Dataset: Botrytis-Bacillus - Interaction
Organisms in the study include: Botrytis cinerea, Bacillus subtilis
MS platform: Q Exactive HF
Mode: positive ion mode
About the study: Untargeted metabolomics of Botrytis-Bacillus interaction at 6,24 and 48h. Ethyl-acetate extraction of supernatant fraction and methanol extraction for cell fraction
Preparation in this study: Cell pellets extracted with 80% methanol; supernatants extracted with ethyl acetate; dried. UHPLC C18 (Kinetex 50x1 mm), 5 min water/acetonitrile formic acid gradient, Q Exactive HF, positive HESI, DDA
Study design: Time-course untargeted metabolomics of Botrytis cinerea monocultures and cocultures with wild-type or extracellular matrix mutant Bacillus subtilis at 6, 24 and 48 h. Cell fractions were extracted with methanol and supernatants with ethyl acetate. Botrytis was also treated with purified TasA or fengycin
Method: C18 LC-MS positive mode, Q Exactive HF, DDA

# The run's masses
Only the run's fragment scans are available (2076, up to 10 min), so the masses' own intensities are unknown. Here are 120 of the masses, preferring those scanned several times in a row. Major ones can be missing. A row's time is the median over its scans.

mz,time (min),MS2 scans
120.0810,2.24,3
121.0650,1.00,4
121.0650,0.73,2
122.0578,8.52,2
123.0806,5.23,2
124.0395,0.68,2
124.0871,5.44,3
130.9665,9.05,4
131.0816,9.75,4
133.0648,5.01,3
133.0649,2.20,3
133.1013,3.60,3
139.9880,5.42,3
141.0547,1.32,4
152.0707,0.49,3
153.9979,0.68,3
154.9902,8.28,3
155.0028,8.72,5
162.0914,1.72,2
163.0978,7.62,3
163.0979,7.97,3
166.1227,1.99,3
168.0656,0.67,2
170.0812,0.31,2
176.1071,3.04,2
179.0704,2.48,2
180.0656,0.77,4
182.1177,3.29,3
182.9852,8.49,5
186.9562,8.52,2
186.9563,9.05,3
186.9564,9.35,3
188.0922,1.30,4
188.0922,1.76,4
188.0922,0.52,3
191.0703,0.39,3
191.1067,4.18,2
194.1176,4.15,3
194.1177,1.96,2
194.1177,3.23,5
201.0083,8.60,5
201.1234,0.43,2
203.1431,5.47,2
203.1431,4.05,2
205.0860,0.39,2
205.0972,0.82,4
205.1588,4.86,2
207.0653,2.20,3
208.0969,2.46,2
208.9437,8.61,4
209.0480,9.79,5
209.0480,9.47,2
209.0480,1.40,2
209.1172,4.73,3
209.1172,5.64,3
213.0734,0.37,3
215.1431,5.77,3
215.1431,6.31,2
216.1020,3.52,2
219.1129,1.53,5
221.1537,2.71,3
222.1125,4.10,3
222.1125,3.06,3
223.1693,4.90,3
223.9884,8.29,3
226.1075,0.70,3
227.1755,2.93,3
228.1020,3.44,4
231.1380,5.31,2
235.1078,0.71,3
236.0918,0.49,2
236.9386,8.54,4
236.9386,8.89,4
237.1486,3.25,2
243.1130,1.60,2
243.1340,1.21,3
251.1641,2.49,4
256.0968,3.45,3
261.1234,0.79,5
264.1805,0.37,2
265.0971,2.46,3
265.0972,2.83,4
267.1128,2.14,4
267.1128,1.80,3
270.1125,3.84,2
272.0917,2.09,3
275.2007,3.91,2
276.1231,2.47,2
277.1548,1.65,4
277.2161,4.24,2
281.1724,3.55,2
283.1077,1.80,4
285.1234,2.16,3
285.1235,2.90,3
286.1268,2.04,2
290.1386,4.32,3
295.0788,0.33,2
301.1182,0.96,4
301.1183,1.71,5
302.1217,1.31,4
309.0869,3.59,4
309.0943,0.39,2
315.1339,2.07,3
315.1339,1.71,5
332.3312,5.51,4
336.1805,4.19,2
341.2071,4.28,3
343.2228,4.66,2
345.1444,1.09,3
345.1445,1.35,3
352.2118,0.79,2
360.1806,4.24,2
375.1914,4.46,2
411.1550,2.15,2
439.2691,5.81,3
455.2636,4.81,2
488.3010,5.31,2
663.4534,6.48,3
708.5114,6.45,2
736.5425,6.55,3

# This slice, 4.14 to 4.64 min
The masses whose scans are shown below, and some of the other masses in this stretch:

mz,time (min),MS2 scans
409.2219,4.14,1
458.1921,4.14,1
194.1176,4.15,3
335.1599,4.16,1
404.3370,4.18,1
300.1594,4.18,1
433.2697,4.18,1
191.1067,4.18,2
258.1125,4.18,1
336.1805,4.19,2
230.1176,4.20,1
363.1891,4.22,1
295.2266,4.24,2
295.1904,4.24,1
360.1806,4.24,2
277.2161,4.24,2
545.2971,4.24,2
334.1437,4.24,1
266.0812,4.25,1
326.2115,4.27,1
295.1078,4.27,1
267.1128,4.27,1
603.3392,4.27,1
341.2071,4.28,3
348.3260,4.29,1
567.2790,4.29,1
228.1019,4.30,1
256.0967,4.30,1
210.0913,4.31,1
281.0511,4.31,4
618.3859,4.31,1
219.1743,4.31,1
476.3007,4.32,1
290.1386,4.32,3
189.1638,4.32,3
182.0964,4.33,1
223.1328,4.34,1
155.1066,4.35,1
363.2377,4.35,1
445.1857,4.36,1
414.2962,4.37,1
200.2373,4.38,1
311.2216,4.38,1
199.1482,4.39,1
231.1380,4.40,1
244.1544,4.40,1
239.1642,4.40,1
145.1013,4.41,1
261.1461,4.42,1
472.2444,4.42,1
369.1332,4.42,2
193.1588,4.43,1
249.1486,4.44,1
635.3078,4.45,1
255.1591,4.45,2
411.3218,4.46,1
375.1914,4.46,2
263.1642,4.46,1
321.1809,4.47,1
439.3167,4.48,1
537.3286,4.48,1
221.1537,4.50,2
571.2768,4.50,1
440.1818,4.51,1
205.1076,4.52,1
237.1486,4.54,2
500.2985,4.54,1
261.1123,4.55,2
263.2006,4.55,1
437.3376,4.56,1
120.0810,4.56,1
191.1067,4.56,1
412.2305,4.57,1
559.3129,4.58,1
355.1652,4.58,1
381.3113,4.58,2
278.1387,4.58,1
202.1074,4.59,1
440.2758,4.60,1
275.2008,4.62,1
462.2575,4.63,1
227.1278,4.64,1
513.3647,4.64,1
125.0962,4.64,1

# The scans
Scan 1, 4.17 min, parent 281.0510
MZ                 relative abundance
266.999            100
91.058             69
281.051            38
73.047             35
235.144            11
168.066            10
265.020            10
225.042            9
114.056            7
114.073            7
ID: Likely siloxane background ion.

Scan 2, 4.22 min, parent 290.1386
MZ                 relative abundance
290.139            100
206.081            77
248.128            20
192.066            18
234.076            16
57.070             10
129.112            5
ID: Ion C16H20NO4+, likely [M+H]+ of C16H19NO4; structure open.
Fragment ions:
- 57.070 = C4H9+
- 192.066 = C10H10NO3+ loss of C6H10O
- 206.081 = C11H12NO3+ loss of C5H8O
- 234.076 = C12H12NO4+ loss of C4H8
- 248.128 = C14H18NO3+ loss of C2H2O
- 290.139 = C16H20NO4+ (precursor)

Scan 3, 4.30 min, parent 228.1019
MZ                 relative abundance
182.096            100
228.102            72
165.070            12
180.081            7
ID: Ion formula C14H14NO2+; adduct and structure open.
Fragment ions:
- 165.070 = C13H9+ loss of CH5NO2
- 180.081 = C13H10N+ loss of CH4O2
- 182.096 = C13H12N+ loss of CH2O2
- 228.102 = C14H14NO2+ (precursor)

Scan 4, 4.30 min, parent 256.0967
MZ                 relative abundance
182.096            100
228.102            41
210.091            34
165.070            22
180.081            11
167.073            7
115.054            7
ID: Ion C15H14NO3+, likely [M+H]+ of C15H13NO3; structure open.
Possible structures for C15H13NO3 [M+H]+ (probability):
- 31% O=Cc1ccc2n1C(Cc1ccccc1)C(=O)OC2
- 69% something else
Fragment ions:
- 115.054 = C9H7+
- 165.070 = C13H9+ loss of C2H5NO3
- 180.081 = C13H10N+ loss of C2H4O3
- 182.096 = C13H12N+ loss of C2H2O3
- 210.091 = C14H12NO+ loss of CH2O2
- 228.102 = C14H14NO2+ loss of CO

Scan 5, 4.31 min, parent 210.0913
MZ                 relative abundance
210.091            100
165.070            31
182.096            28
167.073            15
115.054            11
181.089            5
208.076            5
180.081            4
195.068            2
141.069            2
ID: Ion formula C14H12NO+; adduct and structure open.
Fragment ions:
- 115.054 = C9H7+ loss of C5H5NO
- 141.069 = C11H9+ loss of C3H3NO
- 165.070 = C13H9+ loss of CH3NO
- 167.073 = C12H9N+•
- 180.081 = C13H10N+ loss of CH2O
- 181.089 = C13H11N+•
- 182.096 = C13H12N+ loss of CO
- 210.091 = C14H12NO+ (precursor)

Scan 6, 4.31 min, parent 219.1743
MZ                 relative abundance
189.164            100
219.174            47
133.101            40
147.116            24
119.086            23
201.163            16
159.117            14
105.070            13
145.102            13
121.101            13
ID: Ion formula C15H23O+; adduct and structure open.
Fragment ions:
- 105.070 = C8H9+
- 119.086 = C9H11+
- 121.101 = C9H13+ loss of C6H10O
- 133.101 = C10H13+ loss of C5H10O
- 145.102 = C11H13+ loss of C4H10O
- 147.116 = C11H15+ loss of C4H8O
- 159.117 = C12H15+ loss of C3H8O
- 189.164 = C14H21+ loss of CH2O
- 219.174 = C15H23O+ (precursor)

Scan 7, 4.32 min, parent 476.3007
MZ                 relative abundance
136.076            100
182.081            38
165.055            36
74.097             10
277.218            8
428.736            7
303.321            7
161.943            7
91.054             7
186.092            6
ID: Ion C27H42NO6+, likely [M+H]+ of C27H41NO6; structure open.
Fragment ions:
- 74.097 = C4H12N+
- 91.054 = C7H7+
- 136.076 = C8H10NO+
- 165.055 = C9H9O3+
- 182.081 = C9H12NO3+
- 186.092 = C12H12NO+

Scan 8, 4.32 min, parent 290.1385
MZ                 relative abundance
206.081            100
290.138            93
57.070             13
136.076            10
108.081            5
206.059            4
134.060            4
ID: Ion C16H20NO4+, likely [M+H]+ of C16H19NO4; structure open.
Fragment ions:
- 57.070 = C4H9+
- 108.081 = C7H10N+
- 134.060 = C8H8NO+
- 136.076 = C8H10NO+
- 206.081 = C11H12NO3+ loss of C5H8O
- 290.138 = C16H20NO4+ (precursor)

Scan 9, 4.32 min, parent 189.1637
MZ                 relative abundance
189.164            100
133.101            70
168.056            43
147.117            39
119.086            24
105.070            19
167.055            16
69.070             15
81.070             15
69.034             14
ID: Ion formula C14H21+; adduct and structure open.
Fragment ions:
- 69.070 = C5H9+
- 81.070 = C6H9+
- 105.070 = C8H9+ loss of C6H12
- 119.086 = C9H11+ loss of C5H10
- 133.101 = C10H13+ loss of C4H8
- 147.117 = C11H15+ loss of C3H6
- 189.164 = C14H21+ (precursor)

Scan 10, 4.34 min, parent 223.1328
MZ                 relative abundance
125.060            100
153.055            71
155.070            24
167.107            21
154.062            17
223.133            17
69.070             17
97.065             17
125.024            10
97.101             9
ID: Ion formula C13H19O3+; adduct and structure open. Class: Pyrans.
Fragment ions:
- 69.070 = C5H9+
- 97.065 = C6H9O+
- 97.101 = C7H13+
- 125.024 = C6H5O3+ loss of C7H14
- 125.060 = C7H9O2+ loss of C6H10O
- 153.055 = C8H9O3+ loss of C5H10
- 154.062 = C8H10O3+•
- 155.070 = C8H11O3+ loss of C5H8
- 167.107 = C10H15O2+ loss of C3H4O
- 223.133 = C13H19O3+ (precursor)

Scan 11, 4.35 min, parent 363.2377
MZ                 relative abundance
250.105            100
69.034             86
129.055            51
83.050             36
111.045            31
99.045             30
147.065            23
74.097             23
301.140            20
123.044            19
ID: Ion formula probably C18H35O7+.
Fragment ions:
- 69.034 = C4H5O+
- 83.050 = C5H7O+
- 99.045 = C5H7O2+
- 111.045 = C6H7O2+
- 123.044 = C7H7O2+
- 129.055 = C6H9O3+
- 147.065 = C6H11O4+

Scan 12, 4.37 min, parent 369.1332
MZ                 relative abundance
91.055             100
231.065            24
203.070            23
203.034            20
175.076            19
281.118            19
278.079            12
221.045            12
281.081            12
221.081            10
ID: Ion C21H21O6+, likely [M+H]+ of C21H20O6; structure open.
Fragment ions:
- 91.055 = C7H7+
- 175.076 = C11H11O2+
- 203.034 = C11H7O4+
- 203.070 = C12H11O3+
- 221.045 = C11H9O5+
- 221.081 = C12H13O4+
- 231.065 = C13H11O4+
- 278.079 = C14H14O6+•
- 281.081 = C17H13O4+ loss of C4H8O2
- 281.118 = C18H17O3+ loss of C3H4O3

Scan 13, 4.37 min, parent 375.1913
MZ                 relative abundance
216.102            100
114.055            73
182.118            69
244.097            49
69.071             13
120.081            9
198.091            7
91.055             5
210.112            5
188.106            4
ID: Ion C20H27N2O5+, likely [M+H]+ of C20H26N2O5; structure open. Class: Carboxylic acids and derivatives.
Fragment ions:
- 69.071 = C5H9+
- 91.055 = C7H7+
- 114.055 = C5H8NO2+
- 120.081 = C8H10N+
- 182.118 = C10H16NO2+
- 198.091 = C13H12NO+
- 210.112 = C11H16NO3+
- 216.102 = C13H14NO2+
- 244.097 = C14H14NO3+

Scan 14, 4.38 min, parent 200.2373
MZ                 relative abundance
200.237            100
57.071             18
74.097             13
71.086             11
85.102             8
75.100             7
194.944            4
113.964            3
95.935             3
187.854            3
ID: Ion formula C13H30N+; adduct and structure open. Class: Organonitrogen compounds.
Fragment ions:
- 57.071 = C4H9+
- 71.086 = C5H11+
- 74.097 = C4H12N+
- 85.102 = C6H13+
- 200.237 = C13H30N+ (precursor)

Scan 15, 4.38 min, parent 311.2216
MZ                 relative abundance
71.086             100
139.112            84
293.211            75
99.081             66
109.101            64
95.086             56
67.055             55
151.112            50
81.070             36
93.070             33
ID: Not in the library, but it fragments like FA 18:3;O offset by +15.9949 = +O. (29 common, 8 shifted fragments) So [M+H]+ of C18H30O4. Likely change: an extra oxygen (hydroxylated or oxidized form). The formula is firmer than the structure.
Fragment ions:
- 67.055 = C5H7+
- 71.086 = C5H11+
- 81.070 = C6H9+
- 93.070 = C7H9+
- 95.086 = C7H11+
- 99.081 = C6H11O+
- 109.101 = C8H13+
- 139.112 = C9H15O+
- 151.112 = C10H15O+
- 293.211 = C18H29O3+ loss of H2O

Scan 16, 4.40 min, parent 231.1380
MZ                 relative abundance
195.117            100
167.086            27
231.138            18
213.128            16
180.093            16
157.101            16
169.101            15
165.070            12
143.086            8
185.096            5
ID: Ion formula C15H19O2+; adduct and structure open.
Fragment ions:
- 143.086 = C11H11+ loss of C4H8O2
- 157.101 = C12H13+ loss of C3H6O2
- 165.070 = C13H9+
- 167.086 = C13H11+
- 169.101 = C13H13+ loss of C2H6O2
- 180.093 = C14H12+•
- 185.096 = C13H13O+ loss of C2H6O
- 195.117 = C15H15+ loss of 2 H2O
- 213.128 = C15H17O+ loss of H2O
- 231.138 = C15H19O2+ (precursor)

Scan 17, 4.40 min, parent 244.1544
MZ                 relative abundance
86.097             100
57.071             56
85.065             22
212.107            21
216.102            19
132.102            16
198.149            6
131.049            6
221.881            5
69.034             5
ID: Ion formula C12H22NO4+; adduct and structure open. Class: Carboxylic acids and derivatives.
Fragment ions:
- 57.071 = C4H9+
- 69.034 = C4H5O+
- 85.065 = C5H9O+
- 86.097 = C5H12N+
- 131.049 = C9H7O+
- 132.102 = C6H14NO2+
- 198.149 = C11H20NO2+ loss of CH2O2

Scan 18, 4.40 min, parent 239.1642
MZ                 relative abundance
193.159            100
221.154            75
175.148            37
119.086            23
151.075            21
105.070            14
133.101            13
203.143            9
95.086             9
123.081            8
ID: [M+H]+, C14H22O3, O=C(O)CCc1oc(CCCCC)c(C)c1C, 3,4-Dimethyl-5-pentyl-2-furanpropanoic acid [level 2].
Fragment ions:
- 95.086 = C7H11+
- 105.070 = C8H9+
- 119.086 = C9H11+
- 123.081 = C8H11O+
- 133.101 = C10H13+
- 151.075 = C9H11O2+ loss of C5H12O
- 175.148 = C13H19+ loss of CH2O2 + H2O
- 193.159 = C13H21O+ loss of CH2O2
- 203.143 = C14H19O+ loss of 2 H2O
- 221.154 = C14H21O2+ loss of H2O

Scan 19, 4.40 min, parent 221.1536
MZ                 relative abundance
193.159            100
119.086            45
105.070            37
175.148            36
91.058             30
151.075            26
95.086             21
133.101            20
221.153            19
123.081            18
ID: Ion formula C14H21O2+; adduct and structure open.
Fragment ions:
- 95.086 = C7H11+
- 105.070 = C8H9+
- 119.086 = C9H11+
- 123.081 = C8H11O+ loss of C6H10O
- 133.101 = C10H13+ loss of C4H8O2
- 151.075 = C9H11O2+ loss of C5H10
- 175.148 = C13H19+ loss of CH2O2
- 193.159 = C13H21O+ loss of CO
- 221.153 = C14H21O2+ (precursor)

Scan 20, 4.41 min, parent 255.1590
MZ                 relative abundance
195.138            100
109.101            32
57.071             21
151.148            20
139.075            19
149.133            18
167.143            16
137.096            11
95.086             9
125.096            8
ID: Ion C14H23O4+, likely [M+H]+ of C14H22O4; structure open.
Fragment ions:
- 57.071 = C4H9+
- 95.086 = C7H11+
- 109.101 = C8H13+
- 125.096 = C8H13O+
- 137.096 = C9H13O+
- 139.075 = C8H11O2+
- 149.133 = C11H17+
- 151.148 = C11H19+
- 167.143 = C11H19O+ loss of C3H4O3
- 195.138 = C12H19O2+ loss of C2H4O2

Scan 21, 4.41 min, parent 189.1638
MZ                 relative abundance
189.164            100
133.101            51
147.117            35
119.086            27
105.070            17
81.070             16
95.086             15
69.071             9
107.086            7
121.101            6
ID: Ion formula C14H21+; adduct and structure open.
Fragment ions:
- 69.071 = C5H9+
- 81.070 = C6H9+
- 95.086 = C7H11+ loss of C7H10
- 105.070 = C8H9+ loss of C6H12
- 107.086 = C8H11+ loss of C6H10
- 119.086 = C9H11+ loss of C5H10
- 121.101 = C9H13+ loss of C5H8
- 133.101 = C10H13+ loss of C4H8
- 147.117 = C11H15+ loss of C3H6
- 189.164 = C14H21+ (precursor)

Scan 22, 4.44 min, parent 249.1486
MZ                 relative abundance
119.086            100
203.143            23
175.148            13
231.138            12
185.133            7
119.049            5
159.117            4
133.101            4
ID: Ion C15H21O3+, likely [M+H]+ of C15H20O3; structure open.
Fragment ions:
- 119.049 = C8H7O+
- 119.086 = C9H11+
- 133.101 = C10H13+
- 159.117 = C12H15+ loss of C3H6O3
- 175.148 = C13H19+ loss of C2H2O3
- 185.133 = C14H17+ loss of CH2O2 + H2O
- 203.143 = C14H19O+ loss of CH2O2
- 231.138 = C15H19O2+ loss of H2O

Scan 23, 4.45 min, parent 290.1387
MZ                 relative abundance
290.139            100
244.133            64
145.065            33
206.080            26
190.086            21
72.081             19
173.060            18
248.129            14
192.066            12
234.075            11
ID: Ion formula C16H20NO4+; adduct and structure open.
Fragment ions:
- 72.081 = C4H10N+
- 145.065 = C10H9O+
- 173.060 = C11H9O2+
- 190.086 = C11H12NO2+
- 192.066 = C10H10NO3+ loss of C6H10O
- 244.133 = C15H18NO2+ loss of CH2O2
- 248.129 = C14H18NO3+ loss of C2H2O
- 290.139 = C16H20NO4+ (precursor)

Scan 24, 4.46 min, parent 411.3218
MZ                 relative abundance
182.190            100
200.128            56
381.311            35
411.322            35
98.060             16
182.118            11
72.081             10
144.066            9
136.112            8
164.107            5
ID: Ion formula C23H43N2O4+; adduct and structure open.
Fragment ions:
- 72.081 = C4H10N+
- 98.060 = C5H8NO+
- 136.112 = C9H14N+
- 144.066 = C6H10NO3+
- 164.107 = C10H14NO+
- 182.118 = C10H16NO2+
- 182.190 = C12H24N+
- 200.128 = C10H18NO3+
- 381.311 = C22H41N2O3+ loss of CH2O
- 411.322 = C23H43N2O4+ (precursor)

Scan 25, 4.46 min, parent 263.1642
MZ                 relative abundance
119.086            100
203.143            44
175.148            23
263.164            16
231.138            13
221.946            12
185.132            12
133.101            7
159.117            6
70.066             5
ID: Ion formula C16H23O3+; adduct and structure open.
Possible structures for C16H22O3 [M+H]+ (probability):
- 16% COC(=O)C1(C)CCCC2(C)C3CC=C(C=O)C2C31
- 6% Acutifolane A, C=CC1=CC(=O)C2(C(=O)OC)C(C)CCC2(C)C1C
- 4% COC(=O)C12C=CC3(CC1)C(C)CCC3C2(C)C=O
- 4% COC(=O)C1CCC2C13C=CC(C)(CC3)C2(C)C=O
- 70% something else
Fragment ions:
- 119.086 = C9H11+
- 133.101 = C10H13+
- 159.117 = C12H15+
- 175.148 = C13H19+ loss of C3H4O3
- 185.132 = C14H17+ loss of C2H6O3
- 203.143 = C14H19O+ loss of C2H4O2
- 231.138 = C15H19O2+ loss of CH4O
- 263.164 = C16H23O3+ (precursor)

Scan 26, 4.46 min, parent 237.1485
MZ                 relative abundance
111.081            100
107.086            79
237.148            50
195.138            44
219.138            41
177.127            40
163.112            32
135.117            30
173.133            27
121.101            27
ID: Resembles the [M+H]+ spectrum of 1,2-Dihydro-alpha-santonin (CC1=C2C3OC(=O)C(C)C3CCC2(C)CCC1=O, m/z 249.1485); the precursor differs by -C. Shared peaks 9, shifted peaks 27. Formula C14H20O3, [M+H]+. The formula is firmer than the structure.
Fragment ions:
- 107.086 = C8H11+
- 111.081 = C7H11O+
- 121.101 = C9H13+
- 135.117 = C10H15+
- 163.112 = C11H15O+ loss of C3H6O2
- 173.133 = C13H17+ loss of CH2O2 + H2O
- 177.127 = C12H17O+ loss of C2H4O2
- 195.138 = C12H19O2+ loss of C2H2O
- 219.138 = C14H19O2+ loss of H2O
- 237.148 = C14H21O3+ (precursor)

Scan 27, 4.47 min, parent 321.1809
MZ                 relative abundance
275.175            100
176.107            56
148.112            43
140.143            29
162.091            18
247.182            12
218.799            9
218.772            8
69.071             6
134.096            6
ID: Ion formula C17H25N2O4+; adduct and structure open. Class: Carboxylic acids and derivatives.
Fragment ions:
- 69.071 = C5H9+
- 134.096 = C9H12N+
- 140.143 = C9H18N+
- 148.112 = C10H14N+
- 162.091 = C10H12NO+
- 176.107 = C11H14NO+
- 247.182 = C15H23N2O+ loss of C2H2O3
- 275.175 = C16H23N2O2+ loss of CH2O2

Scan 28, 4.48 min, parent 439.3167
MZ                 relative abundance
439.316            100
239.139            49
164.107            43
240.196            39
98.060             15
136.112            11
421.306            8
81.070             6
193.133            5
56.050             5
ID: Ion formula C24H43N2O5+; adduct and structure open.
Fragment ions:
- 56.050 = C3H6N+
- 81.070 = C6H9+
- 98.060 = C5H8NO+
- 136.112 = C9H14N+
- 164.107 = C10H14NO+
- 193.133 = C11H17N2O+
- 239.139 = C12H19N2O3+
- 240.196 = C14H26NO2+
- 439.316 = C24H43N2O5+ (precursor)

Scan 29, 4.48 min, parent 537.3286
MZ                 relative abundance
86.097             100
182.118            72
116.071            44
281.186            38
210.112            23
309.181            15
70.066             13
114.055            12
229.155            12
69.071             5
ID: Ion C27H45N4O7+, likely [M+H]+ of C27H44N4O7; structure open. Class: Carboxylic acids and derivatives.
Fragment ions:
- 69.071 = C5H9+
- 70.066 = C4H8N+
- 86.097 = C5H12N+
- 114.055 = C5H8NO2+
- 116.071 = C5H10NO2+
- 182.118 = C10H16NO2+
- 210.112 = C11H16NO3+
- 229.155 = C11H21N2O3+
- 281.186 = C15H25N2O3+
- 309.181 = C16H25N2O4+

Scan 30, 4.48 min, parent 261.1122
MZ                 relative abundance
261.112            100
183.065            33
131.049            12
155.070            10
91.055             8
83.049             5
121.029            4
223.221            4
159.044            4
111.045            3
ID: Ion C15H17O4+, likely [M+H]+ of C15H16O4; structure open.
Fragment ions:
- 83.049 = C5H7O+
- 91.055 = C7H7+
- 111.045 = C6H7O2+
- 121.029 = C7H5O2+
- 131.049 = C9H7O+
- 155.070 = C8H11O3+
- 159.044 = C10H7O2+
- 183.065 = C9H11O4+ loss of C6H6
- 261.112 = C15H17O4+ (precursor)

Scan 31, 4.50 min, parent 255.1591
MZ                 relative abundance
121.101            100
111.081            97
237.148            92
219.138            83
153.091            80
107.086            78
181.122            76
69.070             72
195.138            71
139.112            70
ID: Ion formula C14H23O4+; adduct and structure open. Another ion of the same compound would help confirm this.
Fragment ions:
- 69.070 = C5H9+
- 107.086 = C8H11+
- 111.081 = C7H11O+
- 121.101 = C9H13+
- 139.112 = C9H15O+
- 153.091 = C9H13O2+
- 181.122 = C11H17O2+ loss of C3H6O2
- 195.138 = C12H19O2+ loss of C2H4O2
- 219.138 = C14H19O2+ loss of 2 H2O
- 237.148 = C14H21O3+ loss of H2O

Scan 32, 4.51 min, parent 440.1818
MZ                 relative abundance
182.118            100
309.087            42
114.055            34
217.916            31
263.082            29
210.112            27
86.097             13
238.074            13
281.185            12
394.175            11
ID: Ion C23H26N3O6+, likely [M+H]+ of C23H25N3O6; structure open.
Fragment ions:
- 86.097 = C5H12N+
- 114.055 = C5H8NO2+
- 182.118 = C10H16NO2+
- 210.112 = C11H16NO3+
- 238.074 = C14H10N2O2+•
- 263.082 = C16H11N2O2+

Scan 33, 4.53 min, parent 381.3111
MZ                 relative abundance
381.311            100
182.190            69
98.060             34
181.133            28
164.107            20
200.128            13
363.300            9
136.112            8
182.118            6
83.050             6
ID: Ion C22H41N2O3+, likely [M+H]+ of C22H40N2O3; structure open.
Possible structures for C22H40N2O3 [M+H]+ (probability):
- 29% CC1(C)CC2(CC(C)(C)N1O)OC1(CCCCCCCCCCC1)NC2=O
- 4% CC1(C)CC2(CC(C)(CO)N1)OC1(CCCCCCCCCCC1)NC2=O (in silico)
- 67% something else
Fragment ions:
- 83.050 = C5H7O+
- 98.060 = C5H8NO+
- 136.112 = C9H14N+
- 164.107 = C10H14NO+
- 181.133 = C10H17N2O+
- 182.118 = C10H16NO2+
- 182.190 = C12H24N+
- 200.128 = C10H18NO3+
- 381.311 = C22H41N2O3+ (precursor)

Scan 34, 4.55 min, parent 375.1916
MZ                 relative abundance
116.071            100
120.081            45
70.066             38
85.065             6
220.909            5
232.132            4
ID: Ion C20H27N2O5+, likely [M+H]+ of C20H26N2O5; structure open. Class: Carboxylic acids and derivatives.
Possible structures for C20H26N2O5 [M+H]+ (probability):
- 11% CC(C)CC(=O)C(=O)NC(Cc1ccccc1)C(=O)N1CCCC1C(=O)O (in silico)
- 8% CCC(C)C(=O)C(=O)NC(Cc1ccccc1)C(=O)N1CCCC1C(=O)O (in silico)
- 81% something else
Fragment ions:
- 70.066 = C4H8N+
- 85.065 = C5H9O+
- 116.071 = C5H10NO2+
- 120.081 = C8H10N+

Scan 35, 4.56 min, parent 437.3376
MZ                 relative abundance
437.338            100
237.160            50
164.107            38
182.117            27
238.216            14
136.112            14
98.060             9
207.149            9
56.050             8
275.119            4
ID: Ion formula C25H45N2O4+; adduct and structure open.
Fragment ions:
- 56.050 = C3H6N+
- 98.060 = C5H8NO+
- 136.112 = C9H14N+
- 164.107 = C10H14NO+
- 182.117 = C10H16NO2+
- 207.149 = C12H19N2O+
- 237.160 = C13H21N2O2+
- 238.216 = C15H28NO+
- 437.338 = C25H45N2O4+ (precursor)

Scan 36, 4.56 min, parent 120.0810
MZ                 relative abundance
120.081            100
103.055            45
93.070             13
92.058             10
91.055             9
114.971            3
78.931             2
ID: Ion formula C8H10N+; adduct and structure open.
Fragment ions:
- 91.055 = C7H7+ loss of CH3N
- 93.070 = C7H9+ loss of HCN
- 103.055 = C8H7+ loss of NH3
- 120.081 = C8H10N+ (precursor)

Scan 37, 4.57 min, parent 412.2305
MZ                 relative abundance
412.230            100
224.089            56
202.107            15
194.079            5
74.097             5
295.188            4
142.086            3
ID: Ion C19H35NNaO7+, likely [M+Na]+ of C19H35NO7; structure open. Another ion of the same compound would help confirm this.
Fragment ions:
- 74.097 = C4H12N+
- 142.086 = C7H12NO2+
- 194.079 = C8H13NNaO3+
- 202.107 = C9H16NO4+
- 224.089 = C9H15NNaO4+
- 412.230 = C19H35NNaO7+ (precursor)

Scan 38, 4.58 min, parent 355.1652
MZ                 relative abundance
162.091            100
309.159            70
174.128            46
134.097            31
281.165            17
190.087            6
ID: Ion C20H23N2O4+, likely [M+H]+ of C20H22N2O4; structure open. Class: Carboxylic acids and derivatives.
Fragment ions:
- 134.097 = C9H12N+
- 162.091 = C10H12NO+
- 174.128 = C12H16N+
- 190.087 = C11H12NO2+
- 281.165 = C18H21N2O+ loss of C2H2O3
- 309.159 = C19H21N2O2+ loss of CH2O2

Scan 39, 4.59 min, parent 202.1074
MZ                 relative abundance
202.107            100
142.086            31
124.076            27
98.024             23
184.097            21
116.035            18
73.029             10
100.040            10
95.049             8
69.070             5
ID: Ion formula C9H16NO4+; adduct and structure open. Class: Organooxygen compounds.
Fragment ions:
- 69.070 = C5H9+
- 73.029 = C3H5O2+
- 95.049 = C6H7O+
- 98.024 = C4H4NO2+
- 100.040 = C4H6NO2+
- 116.035 = C4H6NO3+ loss of C5H10O
- 124.076 = C7H10NO+ loss of C2H6O3
- 142.086 = C7H12NO2+ loss of C2H4O2
- 184.097 = C9H14NO3+ loss of H2O
- 202.107 = C9H16NO4+ (precursor)

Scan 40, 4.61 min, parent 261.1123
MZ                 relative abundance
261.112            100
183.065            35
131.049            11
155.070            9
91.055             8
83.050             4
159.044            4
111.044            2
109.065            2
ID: Ion formula C15H17O4+; adduct and structure open.
Fragment ions:
- 83.050 = C5H7O+
- 91.055 = C7H7+
- 109.065 = C7H9O+
- 111.044 = C6H7O2+
- 131.049 = C9H7O+
- 155.070 = C8H11O3+
- 159.044 = C10H7O2+
- 183.065 = C9H11O4+ loss of C6H6
- 261.112 = C15H17O4+ (precursor)

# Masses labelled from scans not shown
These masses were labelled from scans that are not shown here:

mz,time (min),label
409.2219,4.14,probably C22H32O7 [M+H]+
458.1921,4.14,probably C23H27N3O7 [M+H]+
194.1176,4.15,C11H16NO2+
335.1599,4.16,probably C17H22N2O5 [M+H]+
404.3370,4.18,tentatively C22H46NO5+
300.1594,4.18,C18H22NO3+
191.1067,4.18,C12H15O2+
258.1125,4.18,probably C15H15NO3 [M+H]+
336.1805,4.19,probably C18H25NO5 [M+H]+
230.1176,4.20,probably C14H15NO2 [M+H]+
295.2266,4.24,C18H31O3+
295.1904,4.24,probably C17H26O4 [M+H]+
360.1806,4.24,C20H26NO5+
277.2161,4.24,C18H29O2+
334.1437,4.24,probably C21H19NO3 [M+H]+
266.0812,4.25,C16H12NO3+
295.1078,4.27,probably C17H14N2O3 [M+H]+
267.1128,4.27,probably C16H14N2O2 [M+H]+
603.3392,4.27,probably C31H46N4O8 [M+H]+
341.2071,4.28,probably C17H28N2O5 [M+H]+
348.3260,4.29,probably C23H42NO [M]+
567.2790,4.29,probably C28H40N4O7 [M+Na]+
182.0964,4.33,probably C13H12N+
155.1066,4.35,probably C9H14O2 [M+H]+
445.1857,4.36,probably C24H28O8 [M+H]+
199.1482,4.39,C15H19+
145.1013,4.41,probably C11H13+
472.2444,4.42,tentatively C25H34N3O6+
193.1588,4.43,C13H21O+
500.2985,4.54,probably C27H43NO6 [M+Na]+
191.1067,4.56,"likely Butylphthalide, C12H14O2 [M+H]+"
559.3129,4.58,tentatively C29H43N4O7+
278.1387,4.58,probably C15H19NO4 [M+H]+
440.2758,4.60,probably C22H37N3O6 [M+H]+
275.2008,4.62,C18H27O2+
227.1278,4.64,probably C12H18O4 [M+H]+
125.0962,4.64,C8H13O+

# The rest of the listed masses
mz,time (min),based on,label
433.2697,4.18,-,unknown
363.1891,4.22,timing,probably [M+Na]+ of the molecule that gives 341.2071 (C17H28N2O5)
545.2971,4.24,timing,probably [M+H]+ of the molecule that gives 567.2790 (C28H40N4O7)
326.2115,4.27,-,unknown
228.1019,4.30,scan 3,C14H14NO2+
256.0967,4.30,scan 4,probably C15H13NO3 [M+H]+
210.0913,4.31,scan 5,C14H12NO+
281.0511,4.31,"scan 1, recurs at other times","probably a siloxane background ion (perhaps background, or a peak's tail)"
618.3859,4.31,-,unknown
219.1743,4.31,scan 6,C15H23O+
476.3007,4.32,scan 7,probably C27H41NO6 [M+H]+
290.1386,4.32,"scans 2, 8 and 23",probably C16H19NO4 [M+H]+
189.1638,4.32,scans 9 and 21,C14H21+
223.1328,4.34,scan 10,C13H19O3+
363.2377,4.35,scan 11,tentatively C18H35O7+
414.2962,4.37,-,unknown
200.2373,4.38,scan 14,C13H30N+
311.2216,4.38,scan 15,probably C18H30O4 [M+H]+
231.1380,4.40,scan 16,C15H19O2+
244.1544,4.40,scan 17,C12H22NO4+
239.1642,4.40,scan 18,"putatively 3,4-Dimethyl-5-pentyl-2-furanpropanoic acid, C14H22O3 [M+H]+"
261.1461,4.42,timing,"probably [M+Na]+ of the molecule that gives 239.1642 (putatively 3,4-Dimethyl-5-pentyl-2-furanpropanoic acid)"
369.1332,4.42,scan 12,probably C21H20O6 [M+H]+
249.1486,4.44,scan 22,probably C15H20O3 [M+H]+
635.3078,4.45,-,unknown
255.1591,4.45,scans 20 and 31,probably C14H22O4 [M+H]+
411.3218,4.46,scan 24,C23H43N2O4+
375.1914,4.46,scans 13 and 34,probably C20H26N2O5 [M+H]+
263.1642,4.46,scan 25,C16H23O3+
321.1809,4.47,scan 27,C17H25N2O4+
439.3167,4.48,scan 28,C24H43N2O5+
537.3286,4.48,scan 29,probably C27H44N4O7 [M+H]+
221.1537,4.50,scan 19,C14H21O2+
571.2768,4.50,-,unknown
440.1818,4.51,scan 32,probably C23H25N3O6 [M+H]+
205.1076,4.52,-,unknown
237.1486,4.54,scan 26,probably C14H20O3 [M+H]+
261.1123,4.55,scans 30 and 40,probably C15H16O4 [M+H]+
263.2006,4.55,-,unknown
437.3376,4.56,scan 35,C25H45N2O4+
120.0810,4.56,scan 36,C8H10N+
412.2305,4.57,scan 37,probably C19H35NO7 [M+Na]+
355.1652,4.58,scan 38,probably C20H22N2O4 [M+H]+
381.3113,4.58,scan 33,probably C22H40N2O3 [M+H]+
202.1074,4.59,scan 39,C9H16NO4+
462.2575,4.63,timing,probably [M+Na]+ of the molecule that gives 440.2758 (C22H37N3O6)
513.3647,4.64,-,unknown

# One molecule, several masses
- At 4.28 min, 2 masses probably come from one molecule, C17H28N2O5: 341.2071 [M+H]+ and 363.1891 [M+Na]+.
- At 4.29 min, 2 masses probably come from one molecule, C28H40N4O7: 567.2790 [M+Na]+ and 545.2971 [M+H]+.
- At 4.40 min, 2 masses probably come from one molecule, putatively 3,4-Dimethyl-5-pentyl-2-furanpropanoic acid (C14H22O3): 239.1642 [M+H]+ and 261.1461 [M+Na]+.
- At 4.60 min, 2 masses probably come from one molecule, C22H37N3O6: 440.2758 [M+H]+ and 462.2575 [M+Na]+.